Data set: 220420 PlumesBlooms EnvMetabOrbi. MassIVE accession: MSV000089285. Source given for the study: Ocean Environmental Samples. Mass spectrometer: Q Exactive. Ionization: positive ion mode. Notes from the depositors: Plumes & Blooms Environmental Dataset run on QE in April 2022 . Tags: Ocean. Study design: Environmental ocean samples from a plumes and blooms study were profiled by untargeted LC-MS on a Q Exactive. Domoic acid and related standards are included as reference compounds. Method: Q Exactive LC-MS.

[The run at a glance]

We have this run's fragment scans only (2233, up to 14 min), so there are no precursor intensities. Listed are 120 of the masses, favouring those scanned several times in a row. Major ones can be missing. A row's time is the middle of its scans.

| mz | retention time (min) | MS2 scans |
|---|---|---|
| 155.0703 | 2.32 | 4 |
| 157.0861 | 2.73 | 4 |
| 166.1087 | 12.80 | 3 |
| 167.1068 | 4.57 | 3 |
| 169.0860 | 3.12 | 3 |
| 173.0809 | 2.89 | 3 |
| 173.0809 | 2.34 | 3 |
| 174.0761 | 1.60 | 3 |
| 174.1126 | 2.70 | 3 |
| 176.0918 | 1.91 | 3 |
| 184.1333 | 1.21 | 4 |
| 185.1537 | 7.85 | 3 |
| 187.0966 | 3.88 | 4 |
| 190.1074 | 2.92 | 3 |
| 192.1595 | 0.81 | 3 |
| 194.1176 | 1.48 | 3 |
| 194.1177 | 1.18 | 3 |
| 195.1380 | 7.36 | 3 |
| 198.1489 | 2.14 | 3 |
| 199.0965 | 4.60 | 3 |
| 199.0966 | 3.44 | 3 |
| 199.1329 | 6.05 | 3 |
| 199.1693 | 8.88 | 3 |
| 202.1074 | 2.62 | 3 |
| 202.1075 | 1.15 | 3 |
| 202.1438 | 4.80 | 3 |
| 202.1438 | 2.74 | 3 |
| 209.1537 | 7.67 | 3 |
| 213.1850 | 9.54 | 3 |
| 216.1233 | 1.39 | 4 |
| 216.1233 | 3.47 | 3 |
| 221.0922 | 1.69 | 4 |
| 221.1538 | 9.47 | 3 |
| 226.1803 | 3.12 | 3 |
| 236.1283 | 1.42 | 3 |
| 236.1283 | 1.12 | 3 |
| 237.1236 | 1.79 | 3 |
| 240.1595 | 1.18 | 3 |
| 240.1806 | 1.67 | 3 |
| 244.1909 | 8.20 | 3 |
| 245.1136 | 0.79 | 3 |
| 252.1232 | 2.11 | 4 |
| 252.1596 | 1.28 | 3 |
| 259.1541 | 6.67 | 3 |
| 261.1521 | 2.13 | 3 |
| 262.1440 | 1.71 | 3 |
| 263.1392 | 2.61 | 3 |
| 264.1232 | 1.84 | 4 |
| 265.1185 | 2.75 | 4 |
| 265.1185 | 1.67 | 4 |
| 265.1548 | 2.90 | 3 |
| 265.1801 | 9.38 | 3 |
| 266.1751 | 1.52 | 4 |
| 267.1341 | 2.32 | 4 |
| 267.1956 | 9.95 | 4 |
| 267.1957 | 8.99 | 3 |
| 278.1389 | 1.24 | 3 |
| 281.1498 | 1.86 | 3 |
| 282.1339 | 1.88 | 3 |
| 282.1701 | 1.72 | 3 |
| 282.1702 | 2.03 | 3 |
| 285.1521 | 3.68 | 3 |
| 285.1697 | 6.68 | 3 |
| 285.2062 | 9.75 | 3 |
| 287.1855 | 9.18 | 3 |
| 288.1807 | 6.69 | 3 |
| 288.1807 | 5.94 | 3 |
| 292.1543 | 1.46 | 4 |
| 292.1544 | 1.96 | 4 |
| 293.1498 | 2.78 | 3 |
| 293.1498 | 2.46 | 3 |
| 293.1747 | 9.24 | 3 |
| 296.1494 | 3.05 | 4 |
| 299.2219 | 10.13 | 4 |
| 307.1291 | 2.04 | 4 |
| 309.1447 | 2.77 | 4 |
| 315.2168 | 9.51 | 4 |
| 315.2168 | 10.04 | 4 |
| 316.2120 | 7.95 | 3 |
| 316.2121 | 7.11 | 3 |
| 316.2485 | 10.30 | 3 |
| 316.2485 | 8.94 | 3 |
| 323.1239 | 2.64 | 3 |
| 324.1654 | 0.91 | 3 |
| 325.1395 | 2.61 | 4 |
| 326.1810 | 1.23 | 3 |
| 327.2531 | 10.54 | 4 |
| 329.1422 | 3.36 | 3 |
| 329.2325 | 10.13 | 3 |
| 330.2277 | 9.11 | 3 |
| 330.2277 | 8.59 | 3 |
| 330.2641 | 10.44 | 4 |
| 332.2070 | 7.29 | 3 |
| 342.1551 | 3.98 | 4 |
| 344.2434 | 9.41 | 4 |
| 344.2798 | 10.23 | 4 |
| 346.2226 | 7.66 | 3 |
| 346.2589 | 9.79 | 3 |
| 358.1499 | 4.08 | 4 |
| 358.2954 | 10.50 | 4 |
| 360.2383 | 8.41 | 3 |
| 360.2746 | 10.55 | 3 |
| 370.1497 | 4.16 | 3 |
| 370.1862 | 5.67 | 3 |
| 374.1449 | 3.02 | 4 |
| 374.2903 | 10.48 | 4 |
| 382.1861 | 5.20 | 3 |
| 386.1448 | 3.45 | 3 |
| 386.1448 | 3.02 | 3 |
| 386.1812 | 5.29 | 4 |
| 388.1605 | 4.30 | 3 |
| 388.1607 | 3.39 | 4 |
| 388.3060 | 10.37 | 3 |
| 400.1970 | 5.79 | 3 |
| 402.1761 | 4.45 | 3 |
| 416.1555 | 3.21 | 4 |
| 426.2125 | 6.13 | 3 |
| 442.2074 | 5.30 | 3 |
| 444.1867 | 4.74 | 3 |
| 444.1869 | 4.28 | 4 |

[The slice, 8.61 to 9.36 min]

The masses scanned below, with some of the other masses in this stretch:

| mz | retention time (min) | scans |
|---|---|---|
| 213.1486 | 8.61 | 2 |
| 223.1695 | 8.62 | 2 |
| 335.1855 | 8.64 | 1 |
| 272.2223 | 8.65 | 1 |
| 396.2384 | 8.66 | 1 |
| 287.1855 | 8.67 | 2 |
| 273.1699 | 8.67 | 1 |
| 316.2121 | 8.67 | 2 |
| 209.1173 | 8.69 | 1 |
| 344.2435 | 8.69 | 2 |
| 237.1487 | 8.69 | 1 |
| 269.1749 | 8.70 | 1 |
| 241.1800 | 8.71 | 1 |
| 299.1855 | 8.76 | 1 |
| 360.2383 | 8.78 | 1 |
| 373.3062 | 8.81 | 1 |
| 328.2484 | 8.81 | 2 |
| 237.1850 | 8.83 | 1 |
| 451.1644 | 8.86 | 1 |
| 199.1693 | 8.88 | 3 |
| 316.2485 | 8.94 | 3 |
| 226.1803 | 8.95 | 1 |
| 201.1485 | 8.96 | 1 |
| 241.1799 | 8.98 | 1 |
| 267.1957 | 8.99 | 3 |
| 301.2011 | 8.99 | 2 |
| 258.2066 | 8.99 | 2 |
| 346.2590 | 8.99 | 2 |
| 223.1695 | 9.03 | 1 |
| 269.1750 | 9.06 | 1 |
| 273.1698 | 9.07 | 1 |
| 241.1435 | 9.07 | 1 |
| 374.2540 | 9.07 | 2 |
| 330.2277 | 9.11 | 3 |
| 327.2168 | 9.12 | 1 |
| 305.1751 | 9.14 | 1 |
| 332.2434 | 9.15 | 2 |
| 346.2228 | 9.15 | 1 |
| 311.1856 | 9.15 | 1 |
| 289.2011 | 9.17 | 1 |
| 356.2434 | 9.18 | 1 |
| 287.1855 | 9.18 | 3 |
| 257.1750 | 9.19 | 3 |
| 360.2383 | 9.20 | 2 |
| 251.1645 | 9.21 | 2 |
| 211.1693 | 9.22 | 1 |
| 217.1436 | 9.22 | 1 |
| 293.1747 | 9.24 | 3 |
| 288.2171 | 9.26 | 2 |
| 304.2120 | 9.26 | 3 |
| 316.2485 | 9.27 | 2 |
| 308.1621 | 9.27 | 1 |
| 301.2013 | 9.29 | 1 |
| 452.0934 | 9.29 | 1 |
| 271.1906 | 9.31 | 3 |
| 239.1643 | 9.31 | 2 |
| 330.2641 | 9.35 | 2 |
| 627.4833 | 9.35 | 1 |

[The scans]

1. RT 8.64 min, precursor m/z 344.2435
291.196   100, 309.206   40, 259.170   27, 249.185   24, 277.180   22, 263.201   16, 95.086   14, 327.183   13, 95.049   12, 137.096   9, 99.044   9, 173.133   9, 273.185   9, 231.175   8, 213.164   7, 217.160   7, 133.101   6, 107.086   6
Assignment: C18H34NO5+; most likely C18H30O5 as [M+NH4]+. No structure assigned. Confidence 0.96.
Peak formulas, by exact mass:
  95.049 C6H7O+
  95.086 C7H11+
  99.044 C5H7O2+
  107.086 C8H11+
  133.101 C10H13+
  137.096 C9H13O+
  173.133 C13H17+
  213.164 C16H21+
  217.160 C15H21O+
  231.175 C16H23O+
  249.185 C16H25O2+
  259.170 C17H23O2+
  263.201 C17H27O2+
  273.185 C18H25O2+
  277.180 C17H25O3+
  291.196 C18H27O3+ (2 H2O + NH3 lost)
  309.206 C18H29O4+ (H2O + NH3 lost)

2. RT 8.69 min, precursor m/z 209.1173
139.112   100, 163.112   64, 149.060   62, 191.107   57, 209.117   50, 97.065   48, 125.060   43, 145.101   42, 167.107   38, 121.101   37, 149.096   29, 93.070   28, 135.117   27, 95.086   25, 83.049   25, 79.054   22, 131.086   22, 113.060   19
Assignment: The ion is C12H17O3+. Confidence 1.00.
Peak formulas, by exact mass:
  79.054 C6H7+ (C6H10O3 lost)
  83.049 C5H7O+ (C7H10O2 lost)
  93.070 C7H9+ (C5H8O3 lost)
  95.086 C7H11+ (C5H6O3 lost)
  97.065 C6H9O+ (C6H8O2 lost)
  113.060 C6H9O2+ (C6H8O lost)
  121.101 C9H13+ (C3H4O3 lost)
  125.060 C7H9O2+ (C5H8O lost)
  131.086 C10H11+ (C2H6O3 lost)
  135.117 C10H15+ (C2H2O3 lost)
  139.112 C9H15O+ (C3H2O2 lost)
  145.101 C11H13+ (CH2O2 + H2O lost)
  149.060 C9H9O2+ (C3H8O lost)
  149.096 C10H13O+ (C2H4O2 lost)
  163.112 C11H15O+ (CH2O2 lost)
  167.107 C10H15O2+ (C2H2O lost)
  191.107 C12H15O2+ (H2O lost)
  209.117 C12H17O3+ (precursor)

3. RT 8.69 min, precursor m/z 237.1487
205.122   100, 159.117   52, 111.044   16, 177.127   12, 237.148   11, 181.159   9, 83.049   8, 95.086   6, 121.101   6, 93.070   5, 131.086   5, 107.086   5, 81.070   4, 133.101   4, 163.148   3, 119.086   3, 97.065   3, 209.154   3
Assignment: The ion is C14H21O3+. Confidence 1.00.
Peak formulas, by exact mass:
  81.070 C6H9+ (C8H12O3 lost)
  83.049 C5H7O+ (C9H14O2 lost)
  93.070 C7H9+ (C7H12O3 lost)
  95.086 C7H11+ (C7H10O3 lost)
  107.086 C8H11+ (C6H10O3 lost)
  111.044 C6H7O2+ (C8H14O lost)
  121.101 C9H13+ (C5H8O3 lost)
  131.086 C10H11+ (C4H10O3 lost)
  159.117 C12H15+ (C2H6O3 lost)
  177.127 C12H17O+ (C2H4O2 lost)
  181.159 C12H21O+ (C2O2 lost)
  205.122 C13H17O2+ (CH4O lost)
  237.148 C14H21O3+ (precursor)

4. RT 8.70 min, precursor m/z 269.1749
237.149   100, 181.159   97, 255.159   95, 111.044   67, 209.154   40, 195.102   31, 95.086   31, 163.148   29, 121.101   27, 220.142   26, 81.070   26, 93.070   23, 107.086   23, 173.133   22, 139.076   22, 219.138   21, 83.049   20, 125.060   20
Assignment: The ion is C15H25O4+. Confidence 1.00.
Peak formulas, by exact mass:
  81.070 C6H9+ (C9H16O4 lost)
  83.049 C5H7O+ (C10H18O3 lost)
  93.070 C7H9+ (C8H16O4 lost)
  95.086 C7H11+ (C8H14O4 lost)
  107.086 C8H11+ (C7H14O4 lost)
  111.044 C6H7O2+ (C9H18O2 lost)
  121.101 C9H13+ (C6H12O4 lost)
  125.060 C7H9O2+ (C8H16O2 lost)
  139.076 C8H11O2+ (C7H14O2 lost)
  163.148 C12H19+ (C3H6O4 lost)
  173.133 C13H17+
  181.159 C12H21O+ (C3H4O3 lost)
  195.102 C11H15O3+ (C4H10O lost)
  209.154 C13H21O2+ (C2H4O2 lost)
  219.138 C14H19O2+
  237.149 C14H21O3+ (CH4O lost)
  255.159 C14H23O4+ (CH2 lost)

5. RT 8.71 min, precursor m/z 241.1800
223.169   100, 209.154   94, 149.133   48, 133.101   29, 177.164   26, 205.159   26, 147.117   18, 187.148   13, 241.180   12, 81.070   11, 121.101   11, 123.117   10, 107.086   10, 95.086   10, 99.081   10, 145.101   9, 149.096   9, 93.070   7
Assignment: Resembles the [M+H]+ spectrum of FA 18:2;O (m/z 297.2424); the precursor differs by -C4H8. 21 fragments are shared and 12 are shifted. Ion C14H25O3+, neutral C14H24O3. The scaffold is a hypothesis.
Peak formulas, by exact mass:
  81.070 C6H9+ (C8H16O3 lost)
  93.070 C7H9+ (C7H16O3 lost)
  95.086 C7H11+ (C7H14O3 lost)
  99.081 C6H11O+ (C8H14O2 lost)
  107.086 C8H11+ (C6H14O3 lost)
  121.101 C9H13+ (C5H12O3 lost)
  123.117 C9H15+ (C5H10O3 lost)
  145.101 C11H13+
  147.117 C11H15+
  149.133 C11H17+ (C3H8O3 lost)
  177.164 C13H21+ (CH2O2 + H2O lost)
  187.148 C14H19+ (3 H2O lost)
  205.159 C14H21O+ (2 H2O lost)
  209.154 C13H21O2+ (CH4O lost)
  223.169 C14H23O2+ (H2O lost)
  241.180 C14H25O3+ (precursor)

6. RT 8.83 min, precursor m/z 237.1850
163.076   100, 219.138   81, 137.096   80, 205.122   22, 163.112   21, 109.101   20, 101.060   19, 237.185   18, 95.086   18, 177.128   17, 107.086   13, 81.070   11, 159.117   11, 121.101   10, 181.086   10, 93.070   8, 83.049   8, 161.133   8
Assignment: C15H25O2+; most likely C15H24O2 as [M+H]+. No structure assigned. Confidence 0.94.
Peak formulas, by exact mass:
  81.070 C6H9+ (C9H16O2 lost)
  83.049 C5H7O+ (C10H18O lost)
  93.070 C7H9+ (C8H16O2 lost)
  95.086 C7H11+ (C8H14O2 lost)
  101.060 C5H9O2+ (C10H16 lost)
  107.086 C8H11+ (C7H14O2 lost)
  109.101 C8H13+ (C7H12O2 lost)
  121.101 C9H13+ (C6H12O2 lost)
  137.096 C9H13O+ (C6H12O lost)
  159.117 C12H15+
  161.133 C12H17+ (C3H8O2 lost)
  163.112 C11H15O+ (C4H10O lost)
  177.128 C12H17O+ (C3H8O lost)
  237.185 C15H25O2+ (precursor)

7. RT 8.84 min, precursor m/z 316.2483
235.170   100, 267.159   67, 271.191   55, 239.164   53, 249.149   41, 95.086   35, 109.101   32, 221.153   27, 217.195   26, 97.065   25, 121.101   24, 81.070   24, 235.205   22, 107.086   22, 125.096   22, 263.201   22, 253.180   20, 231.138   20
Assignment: Tentatively the lipid FA 17:2;O2 (C17H30O4, [M+NH4]+). Confidence 0.54.
Peak formulas, by exact mass:
  81.070 C6H9+
  95.086 C7H11+
  97.065 C6H9O+
  107.086 C8H11+
  109.101 C8H13+
  121.101 C9H13+
  125.096 C8H13O+ (C9H21NO3 lost)
  217.195 C16H25+
  221.153 C14H21O2+
  235.170 C15H23O2+
  235.205 C16H27O+
  239.164 C14H23O3+
  253.180 C15H25O3+
  263.201 C17H27O2+ (2 H2O + NH3 lost)
  271.191 C15H27O4+ (C2H7N lost)

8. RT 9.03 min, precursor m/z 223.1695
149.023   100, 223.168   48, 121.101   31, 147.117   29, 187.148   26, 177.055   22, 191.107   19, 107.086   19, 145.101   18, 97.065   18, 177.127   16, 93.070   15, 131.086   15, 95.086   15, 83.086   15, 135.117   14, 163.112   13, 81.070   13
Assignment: The ion is C14H23O2+. Confidence 0.96.
Peak formulas, by exact mass:
  81.070 C6H9+ (C8H14O2 lost)
  83.086 C6H11+ (C8H12O2 lost)
  93.070 C7H9+ (C7H14O2 lost)
  95.086 C7H11+ (C7H12O2 lost)
  97.065 C6H9O+ (C8H14O lost)
  107.086 C8H11+ (C6H12O2 lost)
  121.101 C9H13+ (C5H10O2 lost)
  135.117 C10H15+ (C4H8O2 lost)
  145.101 C11H13+
  147.117 C11H15+ (C3H8O2 lost)
  163.112 C11H15O+ (C3H8O lost)
  177.127 C12H17O+ (C2H6O lost)
  187.148 C14H19+ (2 H2O lost)
  223.168 C14H23O2+ (precursor)

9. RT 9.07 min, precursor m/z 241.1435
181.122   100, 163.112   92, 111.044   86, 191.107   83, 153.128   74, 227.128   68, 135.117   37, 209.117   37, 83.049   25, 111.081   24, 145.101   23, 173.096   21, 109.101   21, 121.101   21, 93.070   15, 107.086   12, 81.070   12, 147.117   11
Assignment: C13H21O4+; most likely C13H20O4 as [M+H]+. No structure assigned. Confidence 0.72.
Candidates for C13H20O4 [M+H]+, with the chance of each:
  0.09 methyl 7-(3-hydroxy-5-oxocyclopenten-1-yl)heptanoate, COC(=O)CCCCCCC1=CC(O)CC1=O
  0.09 methyl 7-(2,5-dioxocyclopentyl)heptanoate, COC(=O)CCCCCCC1C(=O)CCC1=O
  0.04 methyl 7-(2-methyl-5-oxo-2H-furan-4-yl)heptanoate, COC(=O)CCCCCCC1=CC(C)OC1=O
  0.04 methyl 7-(4-hydroxy-5-oxocyclopenten-1-yl)heptanoate, COC(=O)CCCCCCC1=CCC(O)C1=O
  0.74 other
Peak formulas, by exact mass:
  81.070 C6H9+ (C7H12O4 lost)
  83.049 C5H7O+ (C8H14O3 lost)
  93.070 C7H9+ (C6H12O4 lost)
  107.086 C8H11+ (C5H10O4 lost)
  109.101 C8H13+ (C5H8O4 lost)
  111.044 C6H7O2+ (C7H14O2 lost)
  111.081 C7H11O+ (C6H10O3 lost)
  121.101 C9H13+ (C4H8O4 lost)
  135.117 C10H15+ (C3H6O4 lost)
  145.101 C11H13+
  147.117 C11H15+ (C2H6O4 lost)
  153.128 C10H17O+ (C3H4O3 lost)
  163.112 C11H15O+ (C2H6O3 lost)
  173.096 C12H13O+
  181.122 C11H17O2+ (C2H4O2 lost)
  191.107 C12H15O2+
  209.117 C12H17O3+ (CH4O lost)
  227.128 C12H19O4+ (CH2 lost)

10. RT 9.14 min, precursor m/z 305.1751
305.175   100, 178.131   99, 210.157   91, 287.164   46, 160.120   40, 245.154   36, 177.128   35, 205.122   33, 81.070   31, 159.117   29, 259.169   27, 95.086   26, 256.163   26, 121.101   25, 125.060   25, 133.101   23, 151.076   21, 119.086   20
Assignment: The ion is C18H25O4+. This scan alone may not settle the call. Confidence 0.98.
Peak formulas, by exact mass:
  81.070 C6H9+
  95.086 C7H11+
  119.086 C9H11+ (C9H14O4 lost)
  121.101 C9H13+ (C9H12O4 lost)
  125.060 C7H9O2+ (C11H16O2 lost)
  133.101 C10H13+ (C8H12O4 lost)
  151.076 C9H11O2+ (C9H14O2 lost)
  159.117 C12H15+ (C6H10O4 lost)
  177.128 C12H17O+ (C6H8O3 lost)
  205.122 C13H17O2+ (C5H8O2 lost)
  245.154 C16H21O2+ (C2H4O2 lost)
  259.169 C17H23O2+ (CH2O2 lost)
  287.164 C18H23O3+ (H2O lost)
  305.175 C18H25O4+ (precursor)

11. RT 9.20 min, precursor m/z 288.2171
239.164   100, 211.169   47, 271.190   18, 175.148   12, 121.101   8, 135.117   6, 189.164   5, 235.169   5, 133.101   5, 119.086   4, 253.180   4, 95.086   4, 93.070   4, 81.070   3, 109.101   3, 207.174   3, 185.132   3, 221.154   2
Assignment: The ion is C15H30NO4+. Confidence 1.00.
Peak formulas, by exact mass:
  119.086 C9H11+
  121.101 C9H13+
  133.101 C10H13+
  135.117 C10H15+
  175.148 C13H19+
  189.164 C14H21+
  211.169 C13H23O2+ (C2H7NO2 lost)
  235.169 C15H23O2+ (2 H2O + NH3 lost)
  239.164 C14H23O3+
  271.190 C15H27O4+ (NH3 lost)

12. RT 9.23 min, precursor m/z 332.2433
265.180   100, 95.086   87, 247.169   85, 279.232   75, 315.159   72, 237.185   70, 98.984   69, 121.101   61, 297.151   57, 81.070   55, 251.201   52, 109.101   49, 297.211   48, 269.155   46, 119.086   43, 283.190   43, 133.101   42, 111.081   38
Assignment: C17H34NO5+; most likely C17H30O5 as [M+NH4]+. No structure assigned. Confidence 0.93.
Peak formulas, by exact mass:
  81.070 C6H9+
  95.086 C7H11+
  109.101 C8H13+
  111.081 C7H11O+
  119.086 C9H11+
  121.101 C9H13+
  133.101 C10H13+
  237.185 C15H25O2+
  247.169 C16H23O2+
  251.201 C16H27O2+
  265.180 C16H25O3+
  283.190 C16H27O4+

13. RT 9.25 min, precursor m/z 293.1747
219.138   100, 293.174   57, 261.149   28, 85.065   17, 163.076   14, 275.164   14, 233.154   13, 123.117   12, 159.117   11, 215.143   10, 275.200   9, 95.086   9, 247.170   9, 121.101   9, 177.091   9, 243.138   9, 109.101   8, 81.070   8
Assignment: The ion is C17H25O4+. Confidence 1.00.
Peak formulas, by exact mass:
  81.070 C6H9+
  85.065 C5H9O+
  95.086 C7H11+ (C10H14O4 lost)
  109.101 C8H13+ (C9H12O4 lost)
  121.101 C9H13+ (C8H12O4 lost)
  123.117 C9H15+ (C8H10O4 lost)
  159.117 C12H15+ (C5H10O4 lost)
  163.076 C10H11O2+ (C7H14O2 lost)
  177.091 C11H13O2+ (C6H12O2 lost)
  215.143 C15H19O+ (C2H6O3 lost)
  219.138 C14H19O2+ (C3H6O2 lost)
  233.154 C15H21O2+ (C2H4O2 lost)
  243.138 C16H19O2+
  247.170 C16H23O2+ (CH2O2 lost)
  261.149 C16H21O3+ (CH4O lost)
  275.164 C17H23O3+ (H2O lost)
  293.174 C17H25O4+ (precursor)

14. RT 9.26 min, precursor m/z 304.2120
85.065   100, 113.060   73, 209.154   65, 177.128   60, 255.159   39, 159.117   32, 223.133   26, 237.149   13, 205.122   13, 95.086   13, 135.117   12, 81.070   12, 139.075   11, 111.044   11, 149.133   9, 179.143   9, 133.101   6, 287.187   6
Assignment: The ion is C15H30NO5+. Confidence 1.00.
Peak formulas, by exact mass:
  81.070 C6H9+
  85.065 C5H9O+
  95.086 C7H11+
  111.044 C6H7O2+
  113.060 C6H9O2+ (C9H21NO3 lost)
  133.101 C10H13+
  135.117 C10H15+
  139.075 C8H11O2+
  149.133 C11H17+
  159.117 C12H15+
  177.128 C12H17O+
  179.143 C12H19O+
  205.122 C13H17O2+
  209.154 C13H21O2+
  223.133 C13H19O3+
  237.149 C14H21O3+
  255.159 C14H23O4+

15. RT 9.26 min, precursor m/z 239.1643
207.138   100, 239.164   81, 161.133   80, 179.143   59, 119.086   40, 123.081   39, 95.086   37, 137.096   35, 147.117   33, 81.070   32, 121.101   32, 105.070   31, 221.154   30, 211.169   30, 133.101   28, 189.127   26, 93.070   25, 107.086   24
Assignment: The ion is C14H23O3+. Confidence 1.00.
Peak formulas, by exact mass:
  81.070 C6H9+ (C8H14O3 lost)
  93.070 C7H9+ (C7H14O3 lost)
  95.086 C7H11+ (C7H12O3 lost)
  105.070 C8H9+ (C6H14O3 lost)
  107.086 C8H11+ (C6H12O3 lost)
  119.086 C9H11+ (C5H12O3 lost)
  121.101 C9H13+ (C5H10O3 lost)
  123.081 C8H11O+ (C6H12O2 lost)
  133.101 C10H13+ (C4H10O3 lost)
  137.096 C9H13O+ (C5H10O2 lost)
  147.117 C11H15+ (C3H8O3 lost)
  161.133 C12H17+ (C2H6O3 lost)
  179.143 C12H19O+ (C2H4O2 lost)
  189.127 C13H17O+
  207.138 C13H19O2+ (CH4O lost)
  211.169 C13H23O2+ (CO lost)
  221.154 C14H21O2+ (H2O lost)
  239.164 C14H23O3+ (precursor)

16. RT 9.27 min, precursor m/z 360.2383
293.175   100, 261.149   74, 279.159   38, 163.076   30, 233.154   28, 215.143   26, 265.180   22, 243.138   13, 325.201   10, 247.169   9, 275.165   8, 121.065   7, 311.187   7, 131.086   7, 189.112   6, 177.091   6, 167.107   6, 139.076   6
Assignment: C18H34NO6+; most likely C18H30O6 as [M+NH4]+. No structure assigned. Confidence 1.00.
Peak formulas, by exact mass:
  121.065 C8H9O+
  131.086 C10H11+
  139.076 C8H11O2+
  163.076 C10H11O2+
  167.107 C10H15O2+ (C8H19NO4 lost)
  177.091 C11H13O2+
  189.112 C9H17O4+ (C9H17NO2 lost)
  215.143 C15H19O+
  233.154 C15H21O2+
  243.138 C16H19O2+
  247.169 C16H23O2+
  261.149 C16H21O3+
  265.180 C16H25O3+
  275.165 C17H23O3+
  279.159 C16H23O4+
  293.175 C17H25O4+
  325.201 C18H29O5+ (H2O + NH3 lost)

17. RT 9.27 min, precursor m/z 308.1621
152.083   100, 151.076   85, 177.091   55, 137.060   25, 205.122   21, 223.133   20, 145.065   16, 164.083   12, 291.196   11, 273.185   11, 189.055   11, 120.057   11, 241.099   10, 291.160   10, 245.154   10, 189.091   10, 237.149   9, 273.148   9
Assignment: Small ions: 151.076 C9H11O2+, 137.060 C8H9O2+. Formula candidates: C13H27NO5P+ 0.10. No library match.

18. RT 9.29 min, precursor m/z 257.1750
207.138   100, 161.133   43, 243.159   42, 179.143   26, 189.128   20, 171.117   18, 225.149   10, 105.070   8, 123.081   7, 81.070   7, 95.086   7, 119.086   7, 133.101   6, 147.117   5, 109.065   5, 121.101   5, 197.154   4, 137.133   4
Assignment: The ion is C14H25O4+. Confidence 1.00.
Peak formulas, by exact mass:
  81.070 C6H9+ (C8H16O4 lost)
  95.086 C7H11+ (C7H14O4 lost)
  105.070 C8H9+
  109.065 C7H9O+ (C7H16O3 lost)
  119.086 C9H11+
  121.101 C9H13+ (C5H12O4 lost)
  123.081 C8H11O+ (C6H14O3 lost)
  133.101 C10H13+
  137.133 C10H17+ (C4H8O4 lost)
  147.117 C11H15+
  161.133 C12H17+
  171.117 C13H15+
  179.143 C12H19O+ (C2H6O3 lost)
  189.128 C13H17O+
  197.154 C12H21O2+ (C2H4O2 lost)
  207.138 C13H19O2+
  225.149 C13H21O3+ (CH4O lost)
  243.159 C13H23O4+ (CH2 lost)

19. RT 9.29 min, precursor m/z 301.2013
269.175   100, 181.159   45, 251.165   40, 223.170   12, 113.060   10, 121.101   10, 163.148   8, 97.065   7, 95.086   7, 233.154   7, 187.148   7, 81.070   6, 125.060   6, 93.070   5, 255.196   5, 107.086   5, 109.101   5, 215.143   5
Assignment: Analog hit: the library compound | COC(=O)C1=CC(O)C23OOC1CC2(C)CCC3C(C)C | [M+H]+ | delta +4.0313 | +H4. 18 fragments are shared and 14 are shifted. Likely C16H28O5, observed as [M+H]+. The link is tentative.
Peak formulas, by exact mass:
  81.070 C6H9+
  93.070 C7H9+
  95.086 C7H11+
  97.065 C6H9O+
  107.086 C8H11+ (C8H18O5 lost)
  109.101 C8H13+ (C8H16O5 lost)
  121.101 C9H13+ (C7H16O5 lost)
  163.148 C12H19+ (C4H10O5 lost)
  181.159 C12H21O+ (C4H8O4 lost)
  223.170 C14H23O2+ (C2H6O3 lost)
  233.154 C15H21O2+
  251.165 C15H23O3+
  269.175 C15H25O4+ (CH4O lost)

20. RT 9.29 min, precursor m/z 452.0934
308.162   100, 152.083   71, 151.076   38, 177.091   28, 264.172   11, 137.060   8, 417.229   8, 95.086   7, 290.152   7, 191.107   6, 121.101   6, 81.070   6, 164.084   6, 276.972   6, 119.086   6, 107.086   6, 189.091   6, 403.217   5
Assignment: Small ions: 151.076 C9H11O2+, 137.060 C8H9O2+, 121.101 C9H13+, 119.086 C9H11+, 107.086 C8H11+, 95.086 C7H11+, 81.070 C6H9+. No formula scored well. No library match.

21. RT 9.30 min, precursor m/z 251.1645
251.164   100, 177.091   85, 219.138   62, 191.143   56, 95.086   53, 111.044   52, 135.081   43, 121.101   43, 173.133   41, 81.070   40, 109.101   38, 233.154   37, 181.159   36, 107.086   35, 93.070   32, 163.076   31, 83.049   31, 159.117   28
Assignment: The ion is C15H23O3+. Confidence 1.00.
Peak formulas, by exact mass:
  81.070 C6H9+ (C9H14O3 lost)
  83.049 C5H7O+ (C10H16O2 lost)
  93.070 C7H9+ (C8H14O3 lost)
  95.086 C7H11+ (C8H12O3 lost)
  107.086 C8H11+ (C7H12O3 lost)
  109.101 C8H13+ (C7H10O3 lost)
  111.044 C6H7O2+ (C9H16O lost)
  121.101 C9H13+ (C6H10O3 lost)
  135.081 C9H11O+ (C6H12O2 lost)
  159.117 C12H15+ (C3H8O3 lost)
  163.076 C10H11O2+ (C5H12O lost)
  173.133 C13H17+ (C2H6O3 lost)
  177.091 C11H13O2+ (C4H10O lost)
  181.159 C12H21O+ (C3H2O2 lost)
  191.143 C13H19O+ (C2H4O2 lost)
  219.138 C14H19O2+ (CH4O lost)
  233.154 C15H21O2+ (H2O lost)
  251.164 C15H23O3+ (precursor)

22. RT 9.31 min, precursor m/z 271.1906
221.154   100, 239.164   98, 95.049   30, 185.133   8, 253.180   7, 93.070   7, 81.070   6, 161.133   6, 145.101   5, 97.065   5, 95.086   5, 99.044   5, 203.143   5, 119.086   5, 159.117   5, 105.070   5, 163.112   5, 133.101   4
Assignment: C15H27O4+; most likely C15H26O4 as [M+H]+. No structure assigned. Confidence 0.99.
Peak formulas, by exact mass:
  81.070 C6H9+ (C9H18O4 lost)
  93.070 C7H9+ (C8H18O4 lost)
  95.049 C6H7O+ (C9H20O3 lost)
  95.086 C7H11+ (C8H16O4 lost)
  97.065 C6H9O+ (C9H18O3 lost)
  99.044 C5H7O2+ (C10H20O2 lost)
  105.070 C8H9+
  119.086 C9H11+
  133.101 C10H13+
  145.101 C11H13+
  159.117 C12H15+
  161.133 C12H17+
  185.133 C14H17+
  203.143 C14H19O+
  221.154 C14H21O2+
  239.164 C14H23O3+ (CH4O lost)
  253.180 C15H25O3+ (H2O lost)

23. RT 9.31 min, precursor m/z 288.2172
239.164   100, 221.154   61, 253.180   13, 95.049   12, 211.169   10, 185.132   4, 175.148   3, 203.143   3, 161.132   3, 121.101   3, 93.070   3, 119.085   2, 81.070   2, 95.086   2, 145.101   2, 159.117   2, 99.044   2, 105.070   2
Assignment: The ion is C15H30NO4+. Confidence 1.00.
Peak formulas, by exact mass:
  95.049 C6H7O+
  185.132 C14H17+
  211.169 C13H23O2+ (C2H7NO2 lost)
  221.154 C14H21O2+
  239.164 C14H23O3+
  253.180 C15H25O3+ (H2O + NH3 lost)

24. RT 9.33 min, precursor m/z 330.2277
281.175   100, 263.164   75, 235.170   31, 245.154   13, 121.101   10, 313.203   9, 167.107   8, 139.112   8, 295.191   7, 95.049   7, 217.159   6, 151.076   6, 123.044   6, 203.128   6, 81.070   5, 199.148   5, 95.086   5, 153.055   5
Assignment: The ion is C17H32NO5+. Confidence 1.00.
Peak formulas, by exact mass:
  81.070 C6H9+
  95.049 C6H7O+
  95.086 C7H11+
  121.101 C9H13+
  123.044 C7H7O2+
  139.112 C9H15O+ (C8H17NO4 lost)
  151.076 C9H11O2+
  153.055 C8H9O3+
  167.107 C10H15O2+ (C7H17NO3 lost)
  199.148 C15H19+
  203.128 C10H19O4+ (C7H13NO lost)
  217.159 C15H21O+
  235.170 C15H23O2+
  245.154 C16H21O2+
  263.164 C16H23O3+
  281.175 C16H25O4+
  295.191 C17H27O4+ (H2O + NH3 lost)

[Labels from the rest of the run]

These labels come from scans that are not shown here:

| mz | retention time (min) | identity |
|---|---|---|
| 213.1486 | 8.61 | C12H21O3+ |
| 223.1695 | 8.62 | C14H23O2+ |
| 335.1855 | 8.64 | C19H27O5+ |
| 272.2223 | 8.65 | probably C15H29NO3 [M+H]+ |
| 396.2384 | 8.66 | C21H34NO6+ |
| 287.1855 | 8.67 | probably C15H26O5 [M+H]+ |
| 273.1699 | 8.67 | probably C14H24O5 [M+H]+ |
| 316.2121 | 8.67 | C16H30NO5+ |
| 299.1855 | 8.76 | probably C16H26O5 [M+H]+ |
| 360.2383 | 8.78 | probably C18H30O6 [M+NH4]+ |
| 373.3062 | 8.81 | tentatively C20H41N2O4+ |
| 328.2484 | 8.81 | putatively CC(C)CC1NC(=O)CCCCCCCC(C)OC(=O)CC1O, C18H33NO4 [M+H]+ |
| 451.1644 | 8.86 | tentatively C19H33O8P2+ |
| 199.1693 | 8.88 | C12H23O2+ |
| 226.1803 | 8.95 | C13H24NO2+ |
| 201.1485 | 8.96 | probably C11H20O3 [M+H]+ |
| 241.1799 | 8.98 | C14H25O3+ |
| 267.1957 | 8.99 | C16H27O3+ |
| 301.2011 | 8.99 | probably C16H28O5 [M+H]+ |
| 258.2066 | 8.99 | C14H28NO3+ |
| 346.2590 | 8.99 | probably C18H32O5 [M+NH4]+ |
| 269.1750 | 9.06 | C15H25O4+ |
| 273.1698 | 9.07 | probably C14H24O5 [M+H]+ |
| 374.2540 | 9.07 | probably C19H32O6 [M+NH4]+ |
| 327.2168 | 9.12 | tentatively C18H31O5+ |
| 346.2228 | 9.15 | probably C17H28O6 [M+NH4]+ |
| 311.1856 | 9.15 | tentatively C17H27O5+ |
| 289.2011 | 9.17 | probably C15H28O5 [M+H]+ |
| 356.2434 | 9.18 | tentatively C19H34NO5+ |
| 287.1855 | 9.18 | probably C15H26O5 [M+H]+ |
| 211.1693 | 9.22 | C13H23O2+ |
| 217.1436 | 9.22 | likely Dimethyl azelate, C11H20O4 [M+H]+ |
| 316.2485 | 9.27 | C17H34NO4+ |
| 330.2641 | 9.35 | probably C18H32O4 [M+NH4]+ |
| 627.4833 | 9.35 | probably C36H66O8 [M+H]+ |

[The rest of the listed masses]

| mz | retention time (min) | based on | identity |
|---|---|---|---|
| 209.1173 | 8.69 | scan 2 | C12H17O3+ |
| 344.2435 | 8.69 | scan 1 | probably C18H30O5 [M+NH4]+ |
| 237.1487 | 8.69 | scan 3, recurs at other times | C14H21O3+ (perhaps background, or a peak's tail) |
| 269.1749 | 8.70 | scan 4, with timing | probably [M+H-H2O]+ of the molecule that gives 287.1855 (C15H26O5) |
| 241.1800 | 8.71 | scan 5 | probably C14H24O3 [M+H]+ |
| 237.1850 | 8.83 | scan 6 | probably C15H24O2 [M+H]+ |
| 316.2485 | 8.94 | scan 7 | tentatively FA 17:2;O2, C17H30O4 [M+NH4]+ |
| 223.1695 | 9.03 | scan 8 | C14H23O2+ |
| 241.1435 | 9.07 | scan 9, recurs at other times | probably C13H20O4 [M+H]+ (perhaps background, or a peak's tail) |
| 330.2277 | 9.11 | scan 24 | C17H32NO5+ |
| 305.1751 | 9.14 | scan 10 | probably C18H25O4+ |
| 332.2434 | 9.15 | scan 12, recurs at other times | probably C17H30O5 [M+NH4]+ (perhaps background, or a peak's tail) |
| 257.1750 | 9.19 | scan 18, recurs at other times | C14H25O4+ (perhaps background, or a peak's tail) |
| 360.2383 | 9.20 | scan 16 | probably C18H30O6 [M+NH4]+ |
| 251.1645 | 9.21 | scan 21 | C15H23O3+ |
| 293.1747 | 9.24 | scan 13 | C17H25O4+ |
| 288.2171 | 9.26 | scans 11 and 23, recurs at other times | C15H30NO4+ (perhaps background, or a peak's tail) |
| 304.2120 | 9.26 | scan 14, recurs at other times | C15H30NO5+ (perhaps background, or a peak's tail) |
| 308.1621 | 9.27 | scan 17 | no label |
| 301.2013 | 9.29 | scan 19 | probably C16H28O5 [M+H]+ |
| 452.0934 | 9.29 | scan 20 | no label |
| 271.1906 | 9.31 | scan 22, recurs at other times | probably C15H26O4 [M+H]+ (perhaps background, or a peak's tail) |
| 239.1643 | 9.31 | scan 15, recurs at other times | C14H23O3+ (perhaps background, or a peak's tail) |

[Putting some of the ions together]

- At 8.67 min, 2 masses probably come from one molecule, C15H26O5: 287.1855 [M+H]+ and 269.1749 [M+H-H2O]+.